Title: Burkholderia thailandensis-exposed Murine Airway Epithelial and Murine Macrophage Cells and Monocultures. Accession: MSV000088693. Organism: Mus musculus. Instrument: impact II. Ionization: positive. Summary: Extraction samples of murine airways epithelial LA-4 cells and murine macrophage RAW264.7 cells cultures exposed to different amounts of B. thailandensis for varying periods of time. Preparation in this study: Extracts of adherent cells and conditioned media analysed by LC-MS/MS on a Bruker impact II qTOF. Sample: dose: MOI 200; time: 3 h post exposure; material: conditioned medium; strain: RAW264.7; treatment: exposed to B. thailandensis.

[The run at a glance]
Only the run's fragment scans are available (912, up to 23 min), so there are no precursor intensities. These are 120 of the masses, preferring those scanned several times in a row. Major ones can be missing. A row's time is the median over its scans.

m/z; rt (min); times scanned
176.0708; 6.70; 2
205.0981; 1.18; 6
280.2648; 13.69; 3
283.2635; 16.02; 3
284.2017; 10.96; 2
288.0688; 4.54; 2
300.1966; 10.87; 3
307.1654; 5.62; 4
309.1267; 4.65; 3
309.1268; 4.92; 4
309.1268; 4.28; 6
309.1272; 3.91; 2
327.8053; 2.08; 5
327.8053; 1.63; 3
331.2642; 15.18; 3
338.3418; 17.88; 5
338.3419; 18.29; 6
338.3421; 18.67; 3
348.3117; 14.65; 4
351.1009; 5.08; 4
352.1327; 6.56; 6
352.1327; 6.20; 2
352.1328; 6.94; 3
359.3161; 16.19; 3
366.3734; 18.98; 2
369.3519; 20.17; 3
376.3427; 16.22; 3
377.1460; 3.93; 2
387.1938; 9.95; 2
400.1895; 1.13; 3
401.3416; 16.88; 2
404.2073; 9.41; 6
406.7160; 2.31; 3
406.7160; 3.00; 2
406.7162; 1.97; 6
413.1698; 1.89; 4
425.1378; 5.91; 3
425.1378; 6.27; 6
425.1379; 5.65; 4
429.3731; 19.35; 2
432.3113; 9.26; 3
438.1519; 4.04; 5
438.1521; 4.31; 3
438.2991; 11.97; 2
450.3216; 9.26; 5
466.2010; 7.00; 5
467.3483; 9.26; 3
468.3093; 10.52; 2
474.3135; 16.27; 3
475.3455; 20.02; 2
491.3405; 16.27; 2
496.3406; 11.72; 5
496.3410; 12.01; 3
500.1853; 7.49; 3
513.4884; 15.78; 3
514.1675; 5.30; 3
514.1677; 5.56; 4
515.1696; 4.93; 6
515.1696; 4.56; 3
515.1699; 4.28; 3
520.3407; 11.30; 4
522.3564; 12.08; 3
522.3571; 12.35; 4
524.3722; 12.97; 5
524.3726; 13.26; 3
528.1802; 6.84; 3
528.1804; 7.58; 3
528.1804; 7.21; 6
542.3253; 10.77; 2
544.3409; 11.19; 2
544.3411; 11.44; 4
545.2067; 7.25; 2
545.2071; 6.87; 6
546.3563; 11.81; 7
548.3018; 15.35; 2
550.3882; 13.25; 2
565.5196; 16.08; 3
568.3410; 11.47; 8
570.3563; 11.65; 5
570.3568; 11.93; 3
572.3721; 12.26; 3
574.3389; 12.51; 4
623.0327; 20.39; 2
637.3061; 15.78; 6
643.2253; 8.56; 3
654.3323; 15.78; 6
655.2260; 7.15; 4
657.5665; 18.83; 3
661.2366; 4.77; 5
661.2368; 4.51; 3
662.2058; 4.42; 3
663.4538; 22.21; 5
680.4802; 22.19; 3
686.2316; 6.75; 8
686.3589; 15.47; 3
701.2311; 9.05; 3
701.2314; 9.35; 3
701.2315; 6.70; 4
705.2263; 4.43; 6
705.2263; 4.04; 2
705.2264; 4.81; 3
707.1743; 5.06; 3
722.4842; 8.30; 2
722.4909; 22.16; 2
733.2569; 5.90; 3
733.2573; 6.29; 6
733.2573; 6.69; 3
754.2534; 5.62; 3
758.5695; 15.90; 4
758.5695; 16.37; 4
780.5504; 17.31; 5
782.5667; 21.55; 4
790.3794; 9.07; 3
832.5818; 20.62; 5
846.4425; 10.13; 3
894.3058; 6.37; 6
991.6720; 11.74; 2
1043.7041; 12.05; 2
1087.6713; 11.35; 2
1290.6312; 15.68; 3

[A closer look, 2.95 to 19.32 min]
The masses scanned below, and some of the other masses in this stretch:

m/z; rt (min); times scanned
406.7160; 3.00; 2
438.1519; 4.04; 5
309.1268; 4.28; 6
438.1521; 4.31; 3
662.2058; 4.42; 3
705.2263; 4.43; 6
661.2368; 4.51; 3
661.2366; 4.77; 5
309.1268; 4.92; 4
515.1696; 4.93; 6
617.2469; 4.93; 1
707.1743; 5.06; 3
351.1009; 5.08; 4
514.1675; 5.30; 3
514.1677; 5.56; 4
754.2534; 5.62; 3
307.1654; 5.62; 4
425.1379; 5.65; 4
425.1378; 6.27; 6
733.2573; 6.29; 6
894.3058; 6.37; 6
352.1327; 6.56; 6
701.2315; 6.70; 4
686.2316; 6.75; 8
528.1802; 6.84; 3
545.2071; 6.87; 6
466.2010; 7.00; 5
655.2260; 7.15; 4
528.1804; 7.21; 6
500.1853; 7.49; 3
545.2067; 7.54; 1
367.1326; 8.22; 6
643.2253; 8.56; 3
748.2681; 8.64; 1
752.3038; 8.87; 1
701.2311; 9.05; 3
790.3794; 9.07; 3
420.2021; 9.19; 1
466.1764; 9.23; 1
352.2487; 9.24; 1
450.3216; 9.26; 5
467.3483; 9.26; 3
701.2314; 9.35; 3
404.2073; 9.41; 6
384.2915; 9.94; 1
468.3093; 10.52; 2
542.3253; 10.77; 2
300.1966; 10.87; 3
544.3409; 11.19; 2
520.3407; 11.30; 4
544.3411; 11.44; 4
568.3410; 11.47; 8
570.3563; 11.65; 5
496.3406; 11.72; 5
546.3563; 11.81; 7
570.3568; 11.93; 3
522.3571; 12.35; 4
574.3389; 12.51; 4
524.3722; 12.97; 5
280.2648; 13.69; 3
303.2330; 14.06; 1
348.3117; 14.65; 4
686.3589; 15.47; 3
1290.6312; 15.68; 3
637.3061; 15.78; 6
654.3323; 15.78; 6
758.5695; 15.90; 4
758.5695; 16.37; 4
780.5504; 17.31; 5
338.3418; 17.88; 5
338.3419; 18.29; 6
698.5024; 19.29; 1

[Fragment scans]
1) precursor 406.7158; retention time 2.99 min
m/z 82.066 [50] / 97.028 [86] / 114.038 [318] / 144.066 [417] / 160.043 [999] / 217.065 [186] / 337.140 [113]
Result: Fragments with one fitting formula: 144.066 C6H10NO3+, 82.066 C5H8N+.

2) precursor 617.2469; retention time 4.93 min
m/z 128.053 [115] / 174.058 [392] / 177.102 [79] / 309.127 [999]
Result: The ion is C30H41N4O6S2+. Confidence 0.96. Class: Carboxylic acids and derivatives.
Annotated peaks: 177.102: C10H13N2O+ | 174.058: C7H12NO2S+ | 128.053: C6H10NS+

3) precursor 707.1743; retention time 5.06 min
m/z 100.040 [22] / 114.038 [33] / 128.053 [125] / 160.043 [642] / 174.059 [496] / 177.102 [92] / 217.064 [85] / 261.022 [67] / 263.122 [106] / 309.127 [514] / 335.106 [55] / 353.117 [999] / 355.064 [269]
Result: The ion is best explained as C24H40N2O18PS+.
Annotated peaks: 263.122: C14H19N2OS+ | 177.102: C10H13N2O+ | 174.059: C7H12NO2S+ | 160.043: C6H10NO2S+ | 128.053: C6H10NS+

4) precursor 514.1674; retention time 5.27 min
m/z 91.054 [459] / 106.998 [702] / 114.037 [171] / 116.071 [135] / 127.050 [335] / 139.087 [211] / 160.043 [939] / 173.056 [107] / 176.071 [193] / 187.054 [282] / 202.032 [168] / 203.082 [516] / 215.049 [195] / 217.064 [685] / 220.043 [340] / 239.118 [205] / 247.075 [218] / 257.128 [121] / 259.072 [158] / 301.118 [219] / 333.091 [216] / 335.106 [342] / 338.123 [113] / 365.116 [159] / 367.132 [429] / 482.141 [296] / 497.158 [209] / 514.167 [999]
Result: C22H32N3O7S2+; most likely C22H31N3O7S2 as [M+H]+. No structure assigned. Confidence 0.92. Class: Carboxylic acids and derivatives.
Annotated peaks: 514.167: C22H32N3O7S2+ precursor | 482.141: C21H28N3O6S2+ (CH4O lost) | 335.106: C16H19N2O4S+ | 333.091: C16H17N2O4S+ | 301.118: C16H17N2O4+ | 259.072: C13H11N2O4+ | 239.118: C15H15N2O+ | 220.043: C11H10NO2S+ | 217.064: C8H13N2O3S+ | 215.049: C8H11N2O3S+ | 203.082: C11H11N2O2+ | 176.071: C10H10NO2+ | 173.056: C6H9N2O4+ | 160.043: C6H10NO2S+ | 139.087: C7H11N2O+ | 127.050: C5H7N2O2+ | 116.071: C5H10NO2+ | 114.037: C5H8NS+ | 91.054: C7H7+

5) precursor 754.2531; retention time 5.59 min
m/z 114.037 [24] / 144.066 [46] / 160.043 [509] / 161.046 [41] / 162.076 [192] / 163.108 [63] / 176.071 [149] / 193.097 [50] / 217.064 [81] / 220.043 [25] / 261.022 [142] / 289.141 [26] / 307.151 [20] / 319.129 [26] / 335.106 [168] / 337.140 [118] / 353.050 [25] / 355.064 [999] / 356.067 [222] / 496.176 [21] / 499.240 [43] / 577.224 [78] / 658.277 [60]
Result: The ion is best explained as C30H48N3O15S2+.
Annotated peaks: 193.097: C10H13N2O2+ | 176.071: C10H10NO2+ | 163.108: C6H15N2O3+ | 162.076: C6H12NO4+ | 160.043: C6H10NO2S+ | 144.066: C6H10NO3+

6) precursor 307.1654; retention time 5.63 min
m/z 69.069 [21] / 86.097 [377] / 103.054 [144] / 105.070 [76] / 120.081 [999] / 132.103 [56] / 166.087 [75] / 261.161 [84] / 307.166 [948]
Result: C16H23N2O4+; most likely C16H22N2O4 as [M+H]+. No structure assigned. Confidence 0.91. Class: Carboxylic acids and derivatives.
Annotated peaks: 307.166: C16H23N2O4+ precursor | 261.161: C15H21N2O2+ (CH2O2 lost) | 166.087: C9H12NO2+ | 132.103: C6H14NO2+ | 120.081: C8H10N+ | 105.070: C8H9+ | 103.054: C8H7+ | 86.097: C5H12N+

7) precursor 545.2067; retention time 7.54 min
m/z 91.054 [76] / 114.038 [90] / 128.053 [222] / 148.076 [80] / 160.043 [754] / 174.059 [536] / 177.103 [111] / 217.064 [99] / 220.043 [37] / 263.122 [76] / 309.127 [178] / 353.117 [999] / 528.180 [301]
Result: Best ion formula, uncertain: C26H33N4O7S+. This ion alone may not settle the call. Confidence 0.85.
Annotated peaks: 528.180: C26H30N3O7S+ (NH3 lost) | 263.122: C14H19N2OS+ | 177.103: C10H13N2O+ | 174.059: C7H12NO2S+ | 160.043: C6H10NO2S+ | 148.076: C9H10NO+ | 128.053: C6H10NS+ | 114.038: C5H8NS+ | 91.054: C7H7+

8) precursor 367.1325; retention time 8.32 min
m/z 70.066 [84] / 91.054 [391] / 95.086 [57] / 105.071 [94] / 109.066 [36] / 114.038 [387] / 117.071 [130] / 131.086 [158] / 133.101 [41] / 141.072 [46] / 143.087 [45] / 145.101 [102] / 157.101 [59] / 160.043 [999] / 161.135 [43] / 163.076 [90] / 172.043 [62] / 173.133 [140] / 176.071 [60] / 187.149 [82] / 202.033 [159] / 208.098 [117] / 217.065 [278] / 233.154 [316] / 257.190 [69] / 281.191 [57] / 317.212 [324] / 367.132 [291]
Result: [M+H]+ of C17H22N2O5S, probably COC(=O)C(NC(=O)Cc1ccccc1)C1NC(C(=O)O)C(C)(C)S1. Confidence 0.73.
Annotated peaks: 367.132: C17H23N2O5S+ precursor | 233.154: C15H21O2+ | 208.098: C11H14NO3+ (piece *C(NC(=O)Cc1ccccc1)C(=O)OC) | 202.033: C11H8NOS+ | 187.149: C14H19+ | 176.071: C10H10NO2+ | 173.133: C13H17+ | 172.043: C7H10NO2S+ | 163.076: C10H11O2+ | 160.043: C6H10NO2S+ (piece *C1NC(C(=O)O)C(C)(C)S1) | 157.101: C12H13+ | 145.101: C11H13+ | 143.087: C11H11+ | 133.101: C10H13+ | 131.086: C10H11+ | 117.071: C9H9+ | 114.038: C5H8NS+ | 105.071: C8H9+ | 95.086: C7H11+ | 91.054: C7H7+ benzyl/tropylium | 70.066: C4H8N+
Structure candidates for C17H22N2O5S [M+H]+, most likely first: COC(=O)C(NC(=O)Cc1ccccc1)C1NC(C(=O)O)C(C)(C)S1 (73%) | none of these (27%)

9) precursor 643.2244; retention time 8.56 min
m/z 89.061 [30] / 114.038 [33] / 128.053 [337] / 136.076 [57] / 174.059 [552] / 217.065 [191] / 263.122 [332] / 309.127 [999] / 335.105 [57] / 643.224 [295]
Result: Best ion formula, uncertain: C31H39N4O7S2+. Confidence 0.75.
Annotated peaks: 643.224: C31H39N4O7S2+ precursor | 309.127: C15H21N2O3S+ | 263.122: C14H19N2OS+ | 174.059: C7H12NO2S+ | 136.076: C8H10NO+ | 128.053: C6H10NS+

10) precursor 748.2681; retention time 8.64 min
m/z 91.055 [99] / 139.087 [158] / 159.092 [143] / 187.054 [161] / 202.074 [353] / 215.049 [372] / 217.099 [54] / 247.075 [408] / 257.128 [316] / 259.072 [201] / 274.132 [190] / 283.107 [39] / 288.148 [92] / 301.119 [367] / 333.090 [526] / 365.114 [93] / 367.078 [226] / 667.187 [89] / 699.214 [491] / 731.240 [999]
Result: Tentative formulas, best first: C40H43N3NaO8S+, score 0.41; C31H41F3N5O13+, score 0.14; C37H42N5O10S+, score 0.10. Losses from the precursor: NH3 to 731.240. Fragments with one fitting formula: 159.092 C10H11N2+, 139.087 C7H11N2O+, 91.055 C7H7+.

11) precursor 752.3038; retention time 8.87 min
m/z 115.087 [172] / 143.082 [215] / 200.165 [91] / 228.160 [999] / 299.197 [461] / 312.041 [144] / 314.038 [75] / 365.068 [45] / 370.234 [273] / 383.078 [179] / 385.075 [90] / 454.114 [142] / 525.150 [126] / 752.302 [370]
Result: Tentative formulas, best first: C39H50N3O8S2+, score 0.33. Fragments with one fitting formula: 143.082 C6H11N2O2+, 115.087 C5H11N2O+.

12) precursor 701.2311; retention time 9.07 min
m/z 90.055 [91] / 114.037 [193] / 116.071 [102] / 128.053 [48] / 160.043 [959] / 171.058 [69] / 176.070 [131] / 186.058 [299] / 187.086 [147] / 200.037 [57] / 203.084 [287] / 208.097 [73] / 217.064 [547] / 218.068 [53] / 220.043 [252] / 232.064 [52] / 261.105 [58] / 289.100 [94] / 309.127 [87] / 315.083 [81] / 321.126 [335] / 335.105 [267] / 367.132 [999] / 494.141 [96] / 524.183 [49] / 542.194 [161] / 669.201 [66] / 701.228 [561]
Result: Tentative formulas, best first: C33H38FN4O10S+, score 0.81. If right, neutral C33H37FN4O10S, [M+H]+. Under C33H38FN4O10S+: assigned product ions: 669.201 C32H34FN4O9S+, 220.043 C11H10NO2S+, 208.097 C11H14NO3+, 203.084 C8H12FN2O3+, 187.086 C11H11N2O+, 186.058 C8H12NO2S+, 171.058 C7H11N2OS+, 160.043 C6H10NO2S+, 128.053 C6H10NS+, 116.071 C5H10NO2+, 114.037 C5H8NS+, 90.055 C3H8NO2+.

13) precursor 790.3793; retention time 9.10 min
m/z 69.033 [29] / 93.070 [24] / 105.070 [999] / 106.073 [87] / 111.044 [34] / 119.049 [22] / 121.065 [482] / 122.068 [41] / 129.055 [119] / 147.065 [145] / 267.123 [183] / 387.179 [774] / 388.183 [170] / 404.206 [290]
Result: C44H56NO12+; most likely C22H26O6 as [2M+NH4]+. No structure assigned. This ion alone may not settle the call. Confidence 0.76.
Annotated peaks: 387.179: C22H27O6+ | 267.123: C14H19O5+ | 147.065: C6H11O4+ | 129.055: C6H9O3+ | 121.065: C8H9O+ | 105.070: C8H9+

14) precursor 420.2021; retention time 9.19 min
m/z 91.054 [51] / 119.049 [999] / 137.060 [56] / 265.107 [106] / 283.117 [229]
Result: C22H30NO7+; most likely C22H26O7 as [M+NH4]+. No structure assigned. Confidence 0.90.
Annotated peaks: 283.117: C14H19O6+ | 265.107: C14H17O5+ | 137.060: C8H9O2+ | 119.049: C8H7O+ | 91.054: C7H7+

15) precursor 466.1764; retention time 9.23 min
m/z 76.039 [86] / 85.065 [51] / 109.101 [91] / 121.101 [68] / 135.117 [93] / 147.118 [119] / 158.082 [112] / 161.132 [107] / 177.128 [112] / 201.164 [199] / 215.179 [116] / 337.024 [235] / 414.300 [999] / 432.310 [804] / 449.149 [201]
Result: Losses from the precursor: NH3 to 449.149. Fragments with one fitting formula: 158.082 C7H12NO3+, 147.118 C11H15+, 135.117 C10H15+, 121.101 C9H13+, 109.101 C8H13+, 85.065 C5H9O+, 76.039 C2H6NO2+.

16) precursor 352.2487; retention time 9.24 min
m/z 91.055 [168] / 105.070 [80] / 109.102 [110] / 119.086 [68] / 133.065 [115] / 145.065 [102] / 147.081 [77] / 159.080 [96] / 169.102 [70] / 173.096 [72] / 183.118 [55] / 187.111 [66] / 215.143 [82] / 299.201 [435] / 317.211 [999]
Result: [M+NH4]+ of C20H30O4; best candidate, uncertain: Prostaglandin J2, CCCCCC(O)C=CC1C(=O)C=CC1CC=CCCCC(=O)O. Confidence 0.68. Class: Fatty Acyls.
Annotated peaks: 317.211: C20H29O3+ (H2O + NH3 lost) | 299.201: C20H27O2+ (2 H2O + NH3 lost) | 183.118: C14H15+ | 173.096: C12H13O+ | 169.102: C13H13+ | 159.080: C11H11O+ | 147.081: C10H11O+ | 145.065: C10H9O+ | 133.065: C9H9O+ | 119.086: C9H11+ | 109.102: C8H13+ | 105.070: C8H9+ | 91.055: C7H7+
Structure candidates for C20H30O4 [M+NH4]+, most likely first: Prostaglandin J2, CCCCCC(O)C=CC1C(=O)C=CC1CC=CCCCC(=O)O (68%) | none of these (32%)

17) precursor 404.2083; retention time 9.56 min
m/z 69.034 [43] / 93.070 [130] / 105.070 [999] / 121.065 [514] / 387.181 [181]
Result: C22H30NO6+; most likely C22H26O6 as [M+NH4]+. No structure assigned. Confidence 0.95.
Annotated peaks: 387.181: C22H27O6+ (NH3 lost) | 121.065: C8H9O+ | 105.070: C8H9+ | 93.070: C7H9+ | 69.034: C4H5O+
Structure candidates for C22H26O6 [M+NH4]+, most likely first: Cc1ccc(C2OC3COC(c4ccc(C)cc4)OC3C(C(O)CO)O2)cc1 (47%) | Cc1ccc(C2OCC(C(O)C(O)C3COC(c4ccc(C)cc4)O3)O2)cc1 (9%) | Cc1ccccc1C1OC2COC(c3ccccc3C)OC2C(C(O)CO)O1 (4%) | Cc1ccc(C2OCC(C3OC(c4ccc(C)cc4)OC3C(O)CO)O2)cc1 (3%) | none of these (37%)

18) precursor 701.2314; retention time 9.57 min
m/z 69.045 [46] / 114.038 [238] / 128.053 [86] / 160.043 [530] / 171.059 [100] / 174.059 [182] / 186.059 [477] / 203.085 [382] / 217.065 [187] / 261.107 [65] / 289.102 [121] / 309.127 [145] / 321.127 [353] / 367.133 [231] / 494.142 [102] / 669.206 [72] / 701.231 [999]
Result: Level 4: C23H45N2O20S+.
Annotated peaks: 701.231: C23H45N2O20S+ precursor | 669.206: C22H41N2O19S+ (CH4O lost) | 367.133: C17H23N2O5S+ | 321.127: C16H21N2O3S+ | 261.107: C14H17N2OS+ | 186.059: C8H12NO2S+ | 174.059: C7H12NO2S+ | 171.059: C7H11N2OS+ | 160.043: C6H10NO2S+ | 128.053: C6H10NS+ | 114.038: C5H8NS+ | 69.045: C3H5N2+

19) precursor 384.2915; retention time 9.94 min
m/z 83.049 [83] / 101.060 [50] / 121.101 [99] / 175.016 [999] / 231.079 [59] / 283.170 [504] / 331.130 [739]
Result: Fragments with one fitting formula: 121.101 C9H13+, 83.049 C5H7O+.

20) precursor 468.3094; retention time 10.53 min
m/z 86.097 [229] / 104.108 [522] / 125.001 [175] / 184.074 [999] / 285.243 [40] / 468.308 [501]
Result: Fragments are those of a lysophosphatidylcholine. Mass fits LPC 14:0, C22H46NO7P, as [M+H]+. Branching and the place of the chain on the backbone are not determined.
Annotated peaks: 468.308: C22H47NO7P+ precursor | 285.243: C17H33O3+ | 184.074: C5H15NO4P+ | 125.001: C2H6O4P+ | 104.108: C5H14NO+ | 86.097: C5H12N+

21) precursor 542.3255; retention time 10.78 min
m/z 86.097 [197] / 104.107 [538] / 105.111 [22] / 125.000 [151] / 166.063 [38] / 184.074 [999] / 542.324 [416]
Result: Lipid: LPC 20:5 (C28H48NO7P, [M+H]+).
Annotated peaks: 542.324: C28H49NO7P+ precursor | 184.074: C5H15NO4P+ | 125.000: C2H6O4P+ | 104.107: C5H14NO+ | 86.097: C5H12N+

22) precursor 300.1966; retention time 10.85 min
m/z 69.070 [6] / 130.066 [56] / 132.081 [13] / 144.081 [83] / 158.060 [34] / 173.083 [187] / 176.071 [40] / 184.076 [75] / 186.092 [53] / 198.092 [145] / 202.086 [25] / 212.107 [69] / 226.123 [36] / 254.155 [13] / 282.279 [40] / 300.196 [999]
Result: [M+H]+ of C19H25NO2; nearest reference c1(CC=CCCCCCC)c(C)c(O)c2ccccc2[n+]1[O-], or a close isomer.
Annotated peaks: 300.196: C19H26NO2+ precursor | 254.155: C17H20NO+ (C2H6O lost) | 226.123: C15H16NO+ (C4H10O lost) | 212.107: C14H14NO+ (C5H12O lost) | 202.086: C12H12NO2+ (C7H14 lost) | 198.092: C13H12NO+ | 186.092: C12H12NO+ | 184.076: C12H10NO+ | 176.071: C10H10NO2+ | 173.083: C11H11NO+• | 158.060: C10H8NO+ | 144.081: C10H10N+ | 132.081: C9H10N+ | 130.066: C9H8N+

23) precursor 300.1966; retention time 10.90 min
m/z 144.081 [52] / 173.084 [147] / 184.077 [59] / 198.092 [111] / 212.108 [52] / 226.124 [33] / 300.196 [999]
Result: C19H26NO2+ fits the precursor's mass; [M+H]+ of C19H25NO2. Structure not assigned.
Annotated peaks: 300.196: C19H26NO2+ precursor | 226.124: C15H16NO+ (C4H10O lost) | 212.108: C14H14NO+ (C5H12O lost) | 198.092: C13H12NO+ | 184.077: C12H10NO+ | 173.084: C11H11NO+• | 144.081: C10H10N+

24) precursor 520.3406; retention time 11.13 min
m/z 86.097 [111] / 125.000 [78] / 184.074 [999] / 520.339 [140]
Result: C26H51NO7P+; most likely C26H50NO7P as [M+H]+. No structure assigned. Confidence 0.92. Class: Glycerophospholipids.
Annotated peaks: 520.339: C26H51NO7P+ precursor | 184.074: C5H15NO4P+ | 125.000: C2H6O4P+ | 86.097: C5H12N+

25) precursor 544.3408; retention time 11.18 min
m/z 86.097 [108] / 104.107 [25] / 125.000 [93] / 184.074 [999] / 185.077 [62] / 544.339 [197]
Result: LPC 20:4, C28H50NO7P, [M+H]+; lysophosphatidylcholine by its class-specific fragments. The chain is known only by its carbons and double bonds.
Annotated peaks: 544.339: C28H51NO7P+ precursor | 184.074: C5H15NO4P+ | 125.000: C2H6O4P+ | 86.097: C5H12N+

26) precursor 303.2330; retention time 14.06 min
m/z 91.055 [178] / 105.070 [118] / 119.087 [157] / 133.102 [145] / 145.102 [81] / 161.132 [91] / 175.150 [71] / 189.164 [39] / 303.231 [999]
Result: Likely the lipid FA 20:4;O (C20H32O3, [M+H-H2O]+). Confidence 0.83.
Annotated peaks: 303.231: C20H31O2+ precursor | 189.164: C14H21+ | 161.132: C12H17+ | 145.102: C11H13+ | 133.102: C10H13+ | 105.070: C8H9+ | 91.055: C7H7+

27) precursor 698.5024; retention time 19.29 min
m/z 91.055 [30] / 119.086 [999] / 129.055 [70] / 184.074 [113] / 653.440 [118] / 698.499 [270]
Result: Tentative formulas, best first: C42H68NO7+, score 0.23. Fragments with one fitting formula: 129.055 C6H9O3+, 119.086 C9H11+.

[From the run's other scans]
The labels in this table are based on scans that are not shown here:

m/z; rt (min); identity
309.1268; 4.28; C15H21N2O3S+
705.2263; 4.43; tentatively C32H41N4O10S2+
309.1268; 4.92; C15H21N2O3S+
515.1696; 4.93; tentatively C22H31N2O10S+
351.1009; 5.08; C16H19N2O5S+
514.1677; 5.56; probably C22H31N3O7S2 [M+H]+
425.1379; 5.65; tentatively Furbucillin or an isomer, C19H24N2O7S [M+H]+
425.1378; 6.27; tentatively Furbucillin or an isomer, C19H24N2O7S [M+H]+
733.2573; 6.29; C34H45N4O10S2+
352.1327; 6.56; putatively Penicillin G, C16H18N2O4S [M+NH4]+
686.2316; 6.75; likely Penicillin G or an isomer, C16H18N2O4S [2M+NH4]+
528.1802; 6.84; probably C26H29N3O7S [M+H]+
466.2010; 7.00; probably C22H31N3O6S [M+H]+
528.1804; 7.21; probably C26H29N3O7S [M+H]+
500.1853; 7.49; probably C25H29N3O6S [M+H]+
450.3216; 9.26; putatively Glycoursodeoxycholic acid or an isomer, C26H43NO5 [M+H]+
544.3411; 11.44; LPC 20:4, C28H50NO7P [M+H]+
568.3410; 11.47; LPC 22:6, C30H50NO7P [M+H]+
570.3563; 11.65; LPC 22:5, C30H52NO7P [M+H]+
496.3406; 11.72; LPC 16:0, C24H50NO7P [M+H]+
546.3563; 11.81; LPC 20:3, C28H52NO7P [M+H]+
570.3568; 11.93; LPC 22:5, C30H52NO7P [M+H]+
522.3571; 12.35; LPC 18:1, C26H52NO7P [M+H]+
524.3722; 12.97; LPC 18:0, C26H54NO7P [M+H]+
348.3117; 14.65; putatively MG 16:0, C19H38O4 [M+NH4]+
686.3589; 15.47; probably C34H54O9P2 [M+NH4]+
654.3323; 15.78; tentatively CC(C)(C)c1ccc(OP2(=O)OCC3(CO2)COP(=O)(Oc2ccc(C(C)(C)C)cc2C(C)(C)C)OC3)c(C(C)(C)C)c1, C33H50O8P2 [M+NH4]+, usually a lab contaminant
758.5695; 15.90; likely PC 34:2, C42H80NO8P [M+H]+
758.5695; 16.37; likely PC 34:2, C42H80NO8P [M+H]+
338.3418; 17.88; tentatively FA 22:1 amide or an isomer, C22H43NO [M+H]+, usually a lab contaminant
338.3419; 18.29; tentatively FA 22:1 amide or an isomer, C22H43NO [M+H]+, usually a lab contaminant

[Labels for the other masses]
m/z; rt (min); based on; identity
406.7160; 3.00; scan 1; unknown
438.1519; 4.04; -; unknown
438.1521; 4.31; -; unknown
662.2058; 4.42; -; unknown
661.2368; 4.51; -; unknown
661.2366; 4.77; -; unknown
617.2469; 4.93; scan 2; C30H41N4O6S2+
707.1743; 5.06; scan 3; C24H40N2O18PS+
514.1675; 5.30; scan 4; probably C22H31N3O7S2 [M+H]+
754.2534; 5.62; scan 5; C30H48N3O15S2+
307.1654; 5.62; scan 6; probably C16H22N2O4 [M+H]+
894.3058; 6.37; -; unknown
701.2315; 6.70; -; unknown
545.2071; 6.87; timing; probably [M+NH4]+ of the molecule that gives 528.1802 (C26H29N3O7S)
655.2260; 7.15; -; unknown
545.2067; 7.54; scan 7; tentatively C26H33N4O7S+
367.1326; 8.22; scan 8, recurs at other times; likely COC(=O)C(NC(=O)Cc1ccccc1)C1NC(C(=O)O)C(C)(C)S1, C17H22N2O5S [M+H]+ (perhaps background, or a peak's tail)
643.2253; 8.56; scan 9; tentatively C31H39N4O7S2+
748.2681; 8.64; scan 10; unknown
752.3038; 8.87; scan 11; unknown
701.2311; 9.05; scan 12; unknown
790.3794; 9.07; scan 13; probably C22H26O6 [2M+NH4]+
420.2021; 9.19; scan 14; probably C22H26O7 [M+NH4]+
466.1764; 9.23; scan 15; unknown
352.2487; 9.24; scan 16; tentatively Prostaglandin J2, C20H30O4 [M+NH4]+
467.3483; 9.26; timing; probably [M+NH4]+ of the molecule that gives 450.3216 (putatively Glycoursodeoxycholic acid or an isomer)
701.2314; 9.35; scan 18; C23H45N2O20S+
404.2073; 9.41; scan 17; probably C22H26O6 [M+NH4]+
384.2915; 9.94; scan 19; unknown
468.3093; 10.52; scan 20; LPC 14:0, C22H46NO7P [M+H]+
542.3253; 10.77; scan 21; LPC 20:5, C28H48NO7P [M+H]+
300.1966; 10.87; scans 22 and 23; tentatively CCCCCCC=CCc1c(C)c(O)c2ccccc2[n+]1[O-] or an isomer, C19H25NO2 [M+H]+
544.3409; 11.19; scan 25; LPC 20:4, C28H50NO7P [M+H]+
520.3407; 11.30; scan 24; probably C26H50NO7P [M+H]+
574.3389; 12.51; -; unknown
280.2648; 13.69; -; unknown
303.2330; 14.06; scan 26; likely FA 20:4;O, C20H32O3 [M+H-H2O]+
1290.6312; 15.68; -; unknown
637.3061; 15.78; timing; probably [M+H]+ of the molecule that gives 654.3323 (C33H50O8P2), usually a lab contaminant
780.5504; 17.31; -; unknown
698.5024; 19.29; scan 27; unknown

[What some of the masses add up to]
- At 6.84 min, 2 masses probably come from one molecule, C26H29N3O7S: 528.1802 [M+H]+ and 545.2071 [M+NH4]+.
- At 9.26 min, 2 masses probably come from one molecule, putatively Glycoursodeoxycholic acid or an isomer (C26H43NO5): 450.3216 [M+H]+ and 467.3483 [M+NH4]+.
- At 15.78 min, 2 masses probably come from one molecule, tentatively CC(C)(C)c1ccc(OP2(=O)OCC3(CO2)COP(=O)(Oc2ccc(C(C)(C)C)cc2C(C)(C)C)OC3)c(C(C)(C)C)c1 (C33H50O8P2), usually a lab contaminant: 654.3323 [M+NH4]+ and 637.3061 [M+H]+.